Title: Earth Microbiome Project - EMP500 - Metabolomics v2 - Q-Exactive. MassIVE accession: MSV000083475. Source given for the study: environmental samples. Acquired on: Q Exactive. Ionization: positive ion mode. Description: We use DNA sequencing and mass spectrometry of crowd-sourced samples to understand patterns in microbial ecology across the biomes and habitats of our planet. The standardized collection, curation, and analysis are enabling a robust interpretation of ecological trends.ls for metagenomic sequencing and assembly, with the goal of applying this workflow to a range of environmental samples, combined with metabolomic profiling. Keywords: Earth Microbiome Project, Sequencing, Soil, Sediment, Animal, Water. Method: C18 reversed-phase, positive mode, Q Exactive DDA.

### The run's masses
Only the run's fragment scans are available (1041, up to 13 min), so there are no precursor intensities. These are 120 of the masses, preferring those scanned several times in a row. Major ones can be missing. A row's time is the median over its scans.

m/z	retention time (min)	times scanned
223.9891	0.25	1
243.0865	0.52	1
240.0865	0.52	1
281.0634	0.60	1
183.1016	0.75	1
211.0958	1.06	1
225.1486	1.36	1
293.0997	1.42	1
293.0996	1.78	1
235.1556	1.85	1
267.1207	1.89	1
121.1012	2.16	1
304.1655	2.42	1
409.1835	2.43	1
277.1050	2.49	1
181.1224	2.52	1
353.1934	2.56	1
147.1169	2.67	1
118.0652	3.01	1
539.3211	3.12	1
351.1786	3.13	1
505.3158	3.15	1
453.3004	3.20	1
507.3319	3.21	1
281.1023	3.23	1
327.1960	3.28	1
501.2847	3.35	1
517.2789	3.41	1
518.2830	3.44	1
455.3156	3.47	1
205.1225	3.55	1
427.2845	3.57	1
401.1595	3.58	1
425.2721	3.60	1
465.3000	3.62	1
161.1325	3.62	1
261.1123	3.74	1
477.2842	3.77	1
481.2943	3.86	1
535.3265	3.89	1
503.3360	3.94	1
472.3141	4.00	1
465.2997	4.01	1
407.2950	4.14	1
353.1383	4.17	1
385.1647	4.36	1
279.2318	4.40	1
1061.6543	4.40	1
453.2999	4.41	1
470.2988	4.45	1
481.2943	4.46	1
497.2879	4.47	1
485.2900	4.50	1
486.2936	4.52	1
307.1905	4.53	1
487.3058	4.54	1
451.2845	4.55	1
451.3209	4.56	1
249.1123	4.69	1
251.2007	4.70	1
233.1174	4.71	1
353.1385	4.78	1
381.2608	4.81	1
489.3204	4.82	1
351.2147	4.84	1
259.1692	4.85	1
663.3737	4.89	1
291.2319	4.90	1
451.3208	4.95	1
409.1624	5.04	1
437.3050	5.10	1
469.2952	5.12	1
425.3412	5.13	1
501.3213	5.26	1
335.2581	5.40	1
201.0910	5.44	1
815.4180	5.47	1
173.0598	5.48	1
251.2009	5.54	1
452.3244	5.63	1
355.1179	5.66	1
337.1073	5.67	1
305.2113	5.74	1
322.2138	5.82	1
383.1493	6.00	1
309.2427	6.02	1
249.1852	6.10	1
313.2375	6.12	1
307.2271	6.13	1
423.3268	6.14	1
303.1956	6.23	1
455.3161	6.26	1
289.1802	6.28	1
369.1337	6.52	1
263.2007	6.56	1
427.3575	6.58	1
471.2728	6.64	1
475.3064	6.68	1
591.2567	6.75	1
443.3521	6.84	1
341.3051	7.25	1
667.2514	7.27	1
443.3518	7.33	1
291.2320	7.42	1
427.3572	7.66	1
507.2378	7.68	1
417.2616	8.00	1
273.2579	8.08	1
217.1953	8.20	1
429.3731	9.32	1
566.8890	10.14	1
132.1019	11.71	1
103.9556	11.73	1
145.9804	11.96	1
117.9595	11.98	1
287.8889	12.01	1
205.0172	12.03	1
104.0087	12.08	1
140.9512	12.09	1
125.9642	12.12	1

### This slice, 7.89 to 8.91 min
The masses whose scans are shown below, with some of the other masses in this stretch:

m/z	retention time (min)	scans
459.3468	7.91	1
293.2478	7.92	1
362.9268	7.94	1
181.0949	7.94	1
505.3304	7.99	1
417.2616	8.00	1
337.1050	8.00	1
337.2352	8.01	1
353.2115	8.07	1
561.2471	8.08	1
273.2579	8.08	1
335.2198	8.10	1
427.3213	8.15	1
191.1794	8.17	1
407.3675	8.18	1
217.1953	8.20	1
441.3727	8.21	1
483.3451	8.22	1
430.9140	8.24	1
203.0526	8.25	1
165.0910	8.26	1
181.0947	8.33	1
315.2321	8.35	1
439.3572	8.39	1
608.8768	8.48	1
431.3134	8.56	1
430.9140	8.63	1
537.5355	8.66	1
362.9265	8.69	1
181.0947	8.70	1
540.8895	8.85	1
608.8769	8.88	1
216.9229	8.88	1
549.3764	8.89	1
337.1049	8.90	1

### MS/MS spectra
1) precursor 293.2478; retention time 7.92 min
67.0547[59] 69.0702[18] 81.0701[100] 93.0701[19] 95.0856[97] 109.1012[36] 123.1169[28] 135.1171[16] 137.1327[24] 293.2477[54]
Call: Tentatively the lipid FA 18:3 methyl ester (C19H32O2, [M+H]+).
Assigned peaks:
- 293.2477 = C19H33O2+ precursor
- 137.1327 = C10H17+ (C9H16O2 lost)
- 123.1169 = C9H15+ (C10H18O2 lost)
- 109.1012 = C8H13+ (C11H20O2 lost)
- 95.0856 = C7H11+ (C12H22O2 lost)
- 93.0701 = C7H9+
- 81.0701 = C6H9+
- 69.0702 = C5H9+
- 67.0547 = C5H7+

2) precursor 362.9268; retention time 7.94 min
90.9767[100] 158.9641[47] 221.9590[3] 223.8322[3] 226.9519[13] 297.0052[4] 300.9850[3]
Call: Reads as salt cluster ion.

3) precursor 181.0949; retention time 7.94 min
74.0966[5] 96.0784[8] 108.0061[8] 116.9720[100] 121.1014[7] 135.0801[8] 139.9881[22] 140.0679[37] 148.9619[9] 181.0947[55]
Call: Tentative composition C7H14N2NaO2+. Much of the strong signal is not assigned to this ion.

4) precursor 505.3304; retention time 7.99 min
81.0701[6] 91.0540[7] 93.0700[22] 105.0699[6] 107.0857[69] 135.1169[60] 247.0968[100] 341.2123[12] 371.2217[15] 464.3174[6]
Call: Fragments with one fitting formula: 107.0857 C8H11+, 105.0699 C8H9+, 93.0700 C7H9+, 91.0540 C7H7+, 81.0701 C6H9+. Candidate ion formulas, none certain: C33H45O4+ 0.28.

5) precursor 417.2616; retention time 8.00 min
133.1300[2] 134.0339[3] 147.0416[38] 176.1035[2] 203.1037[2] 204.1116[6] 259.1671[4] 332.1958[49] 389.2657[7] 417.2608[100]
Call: Tentative composition C23H38NaO5+. Another ion of the same compound would help confirm this.
Assigned peaks:
- 417.2608 = C23H38NaO5+ precursor
- 389.2657 = C22H38NaO4+ (CO lost)
- 332.1958 = C18H29NaO4+•
- 259.1671 = C15H24NaO2+ (C8H14O3 lost)
- 203.1037 = C11H16NaO2+
- 147.0416 = C7H8NaO2+

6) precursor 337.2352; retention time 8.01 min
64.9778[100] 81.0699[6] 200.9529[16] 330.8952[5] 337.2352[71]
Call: Tentative composition C18H34NaO4+. Another ion of the same compound would help confirm this.

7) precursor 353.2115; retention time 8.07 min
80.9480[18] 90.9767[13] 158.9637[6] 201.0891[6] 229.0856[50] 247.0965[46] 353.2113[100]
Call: Tentative composition C23H29O3+.

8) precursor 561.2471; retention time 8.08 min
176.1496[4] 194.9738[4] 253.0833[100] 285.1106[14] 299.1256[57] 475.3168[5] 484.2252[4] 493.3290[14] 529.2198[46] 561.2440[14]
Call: Likely formula C31H38O8 ([M+Na]+, ion C31H38NaO8+).
Chance of each structure for C31H38O8 [M+Na]+:
- Sterhirsutin G, C=C1C(=O)C(OC(=O)C2(C)CC3CC4C(=O)C(O)=C(COC)C4(C)C3C2)=C2CC3CC(C)(C(=O)O)CC3C12C, p=0.43
- none of these, p=0.57
Assigned peaks:
- 561.2440 = C31H38NaO8+ precursor
- 529.2198 = C30H34NaO7+ (CH4O lost)
- 299.1256 = C16H20NaO4+
- 285.1106 = C15H18NaO4+
- 253.0833 = C14H14NaO3+

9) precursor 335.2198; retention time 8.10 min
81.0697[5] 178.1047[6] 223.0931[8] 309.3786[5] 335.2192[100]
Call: Tentative composition C18H32NaO4+. A better scan would help confirm this.

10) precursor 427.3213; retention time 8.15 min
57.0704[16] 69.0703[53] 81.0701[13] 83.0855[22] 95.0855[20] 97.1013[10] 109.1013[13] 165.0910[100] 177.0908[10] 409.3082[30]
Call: Composition C28H43O3+; not identified further. A better scan would help confirm this.
Assigned peaks:
- 177.0908 = C11H13O2+
- 165.0910 = C10H13O2+
- 109.1013 = C8H13+
- 97.1013 = C7H13+
- 95.0855 = C7H11+
- 83.0855 = C6H11+
- 81.0701 = C6H9+
- 69.0703 = C5H9+
- 57.0704 = C4H9+

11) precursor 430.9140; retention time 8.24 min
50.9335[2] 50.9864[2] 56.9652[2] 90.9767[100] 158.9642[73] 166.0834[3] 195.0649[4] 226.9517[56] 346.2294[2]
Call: Reads as salt cluster ion.

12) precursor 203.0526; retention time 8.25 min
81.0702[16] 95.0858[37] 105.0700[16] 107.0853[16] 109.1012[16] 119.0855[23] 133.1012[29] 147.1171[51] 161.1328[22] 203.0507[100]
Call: Fragments with one fitting formula: 105.0700 C8H9+.

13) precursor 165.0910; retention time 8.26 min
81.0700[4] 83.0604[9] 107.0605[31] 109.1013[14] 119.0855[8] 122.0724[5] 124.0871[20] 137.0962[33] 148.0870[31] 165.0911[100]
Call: [M+H]+ of C10H12O2; best candidate, uncertain: Duroquinone, CC1=C(C)C(=O)C(C)=C(C)C1=O.

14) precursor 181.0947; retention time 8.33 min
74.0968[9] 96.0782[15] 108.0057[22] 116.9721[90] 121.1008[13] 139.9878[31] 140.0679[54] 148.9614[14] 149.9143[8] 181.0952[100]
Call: Tentative composition C7H14N2NaO2+.

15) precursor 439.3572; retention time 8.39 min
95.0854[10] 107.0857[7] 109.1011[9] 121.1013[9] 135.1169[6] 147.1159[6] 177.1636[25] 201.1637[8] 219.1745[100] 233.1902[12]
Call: Composition C30H47O2+; not identified further.
Assigned peaks:
- 233.1902 = C16H25O+
- 219.1745 = C15H23O+
- 201.1637 = C15H21+
- 177.1636 = C13H21+
- 109.1011 = C8H13+
- 107.0857 = C8H11+
- 95.0854 = C7H11+

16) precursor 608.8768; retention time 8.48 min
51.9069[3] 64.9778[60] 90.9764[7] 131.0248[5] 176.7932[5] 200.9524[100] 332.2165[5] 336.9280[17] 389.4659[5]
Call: Reads as inorganic or metal-containing ion.

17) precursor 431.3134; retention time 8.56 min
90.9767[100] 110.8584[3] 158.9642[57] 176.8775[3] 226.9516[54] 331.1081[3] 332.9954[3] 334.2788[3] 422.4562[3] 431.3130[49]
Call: Composition C25H44NaO4+; not identified further. Another ion of the same compound would help confirm this. Much of the strong signal is not assigned to this ion.

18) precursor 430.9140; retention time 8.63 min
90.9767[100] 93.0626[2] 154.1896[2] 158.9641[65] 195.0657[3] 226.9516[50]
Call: Reads as salt cluster ion.

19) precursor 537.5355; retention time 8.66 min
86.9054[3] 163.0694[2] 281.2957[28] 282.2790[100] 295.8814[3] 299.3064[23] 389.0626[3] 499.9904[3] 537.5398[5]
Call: Likely N-[2-(hexadecanoylamino)ethyl]hexadecanamide, CCCCCCCCCCCCCCCC(=O)NCCNC(=O)CCCCCCCCCCCCCCC or a close isomer (C34H68N2O2, [M+H]+).
Assigned peaks:
- 537.5398 = C34H69N2O2+ precursor
- 299.3064 = C18H39N2O+
- 282.2790 = C18H36NO+
- 281.2957 = C18H37N2+

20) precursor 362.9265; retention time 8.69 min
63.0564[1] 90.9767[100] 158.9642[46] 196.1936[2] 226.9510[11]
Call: Reads as salt cluster ion.

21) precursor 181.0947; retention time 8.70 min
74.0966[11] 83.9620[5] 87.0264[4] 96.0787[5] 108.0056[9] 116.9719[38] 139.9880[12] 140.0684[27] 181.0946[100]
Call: Likely formula C7H14N2O2 ([M+Na]+, ion C7H14N2NaO2+).

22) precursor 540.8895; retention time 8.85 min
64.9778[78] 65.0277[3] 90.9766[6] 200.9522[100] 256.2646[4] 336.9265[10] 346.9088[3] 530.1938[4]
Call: Reads as inorganic or metal-containing ion.

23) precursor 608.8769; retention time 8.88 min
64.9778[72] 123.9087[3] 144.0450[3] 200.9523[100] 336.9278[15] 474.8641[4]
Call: Reads as inorganic or metal-containing ion.

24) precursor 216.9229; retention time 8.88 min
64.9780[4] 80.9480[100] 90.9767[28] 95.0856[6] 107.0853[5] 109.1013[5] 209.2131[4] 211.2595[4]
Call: Likely salt cluster ion: C2H2O4ClNa4+.

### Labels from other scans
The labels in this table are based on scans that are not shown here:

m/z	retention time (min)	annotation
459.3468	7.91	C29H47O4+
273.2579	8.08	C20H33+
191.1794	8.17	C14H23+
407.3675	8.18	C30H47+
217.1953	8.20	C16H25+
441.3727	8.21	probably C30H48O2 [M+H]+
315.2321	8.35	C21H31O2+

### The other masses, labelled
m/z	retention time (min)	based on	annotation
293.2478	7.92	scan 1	tentatively FA 18:3 methyl ester, C19H32O2 [M+H]+
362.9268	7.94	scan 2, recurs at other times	probably a salt cluster ion (perhaps background, or a peak's tail)
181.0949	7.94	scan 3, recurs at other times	tentatively C7H14N2NaO2+ (the spectrum may be mixed) (perhaps background, or a peak's tail)
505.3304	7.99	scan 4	not assigned
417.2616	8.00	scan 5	tentatively C23H38NaO5+
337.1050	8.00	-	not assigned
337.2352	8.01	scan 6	tentatively C18H34NaO4+
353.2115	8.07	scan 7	tentatively C23H29O3+
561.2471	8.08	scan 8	probably C31H38O8 [M+Na]+
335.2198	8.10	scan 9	tentatively C18H32NaO4+
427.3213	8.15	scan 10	probably C28H43O3+
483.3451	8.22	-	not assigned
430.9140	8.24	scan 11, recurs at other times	probably a salt cluster ion (perhaps background, or a peak's tail)
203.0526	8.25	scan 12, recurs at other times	not assigned (perhaps background, or a peak's tail)
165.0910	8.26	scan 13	tentatively Duroquinone, C10H12O2 [M+H]+
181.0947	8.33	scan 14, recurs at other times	tentatively C7H14N2NaO2+ (perhaps background, or a peak's tail)
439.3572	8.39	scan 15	C30H47O2+
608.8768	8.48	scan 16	probably an inorganic or metal-containing ion
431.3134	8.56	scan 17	probably C25H44NaO4+ (the spectrum may be mixed)
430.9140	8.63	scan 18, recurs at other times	probably a salt cluster ion (perhaps background, or a peak's tail)
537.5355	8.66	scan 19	likely N-[2-(hexadecanoylamino)ethyl]hexadecanamide or an isomer, C34H68N2O2 [M+H]+, usually a lab contaminant
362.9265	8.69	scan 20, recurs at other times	probably a salt cluster ion (perhaps background, or a peak's tail)
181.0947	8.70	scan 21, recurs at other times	probably C7H14N2O2 [M+Na]+ (perhaps background, or a peak's tail)
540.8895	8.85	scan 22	probably an inorganic or metal-containing ion
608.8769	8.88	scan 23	probably an inorganic or metal-containing ion
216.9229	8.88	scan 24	probably a salt cluster ion
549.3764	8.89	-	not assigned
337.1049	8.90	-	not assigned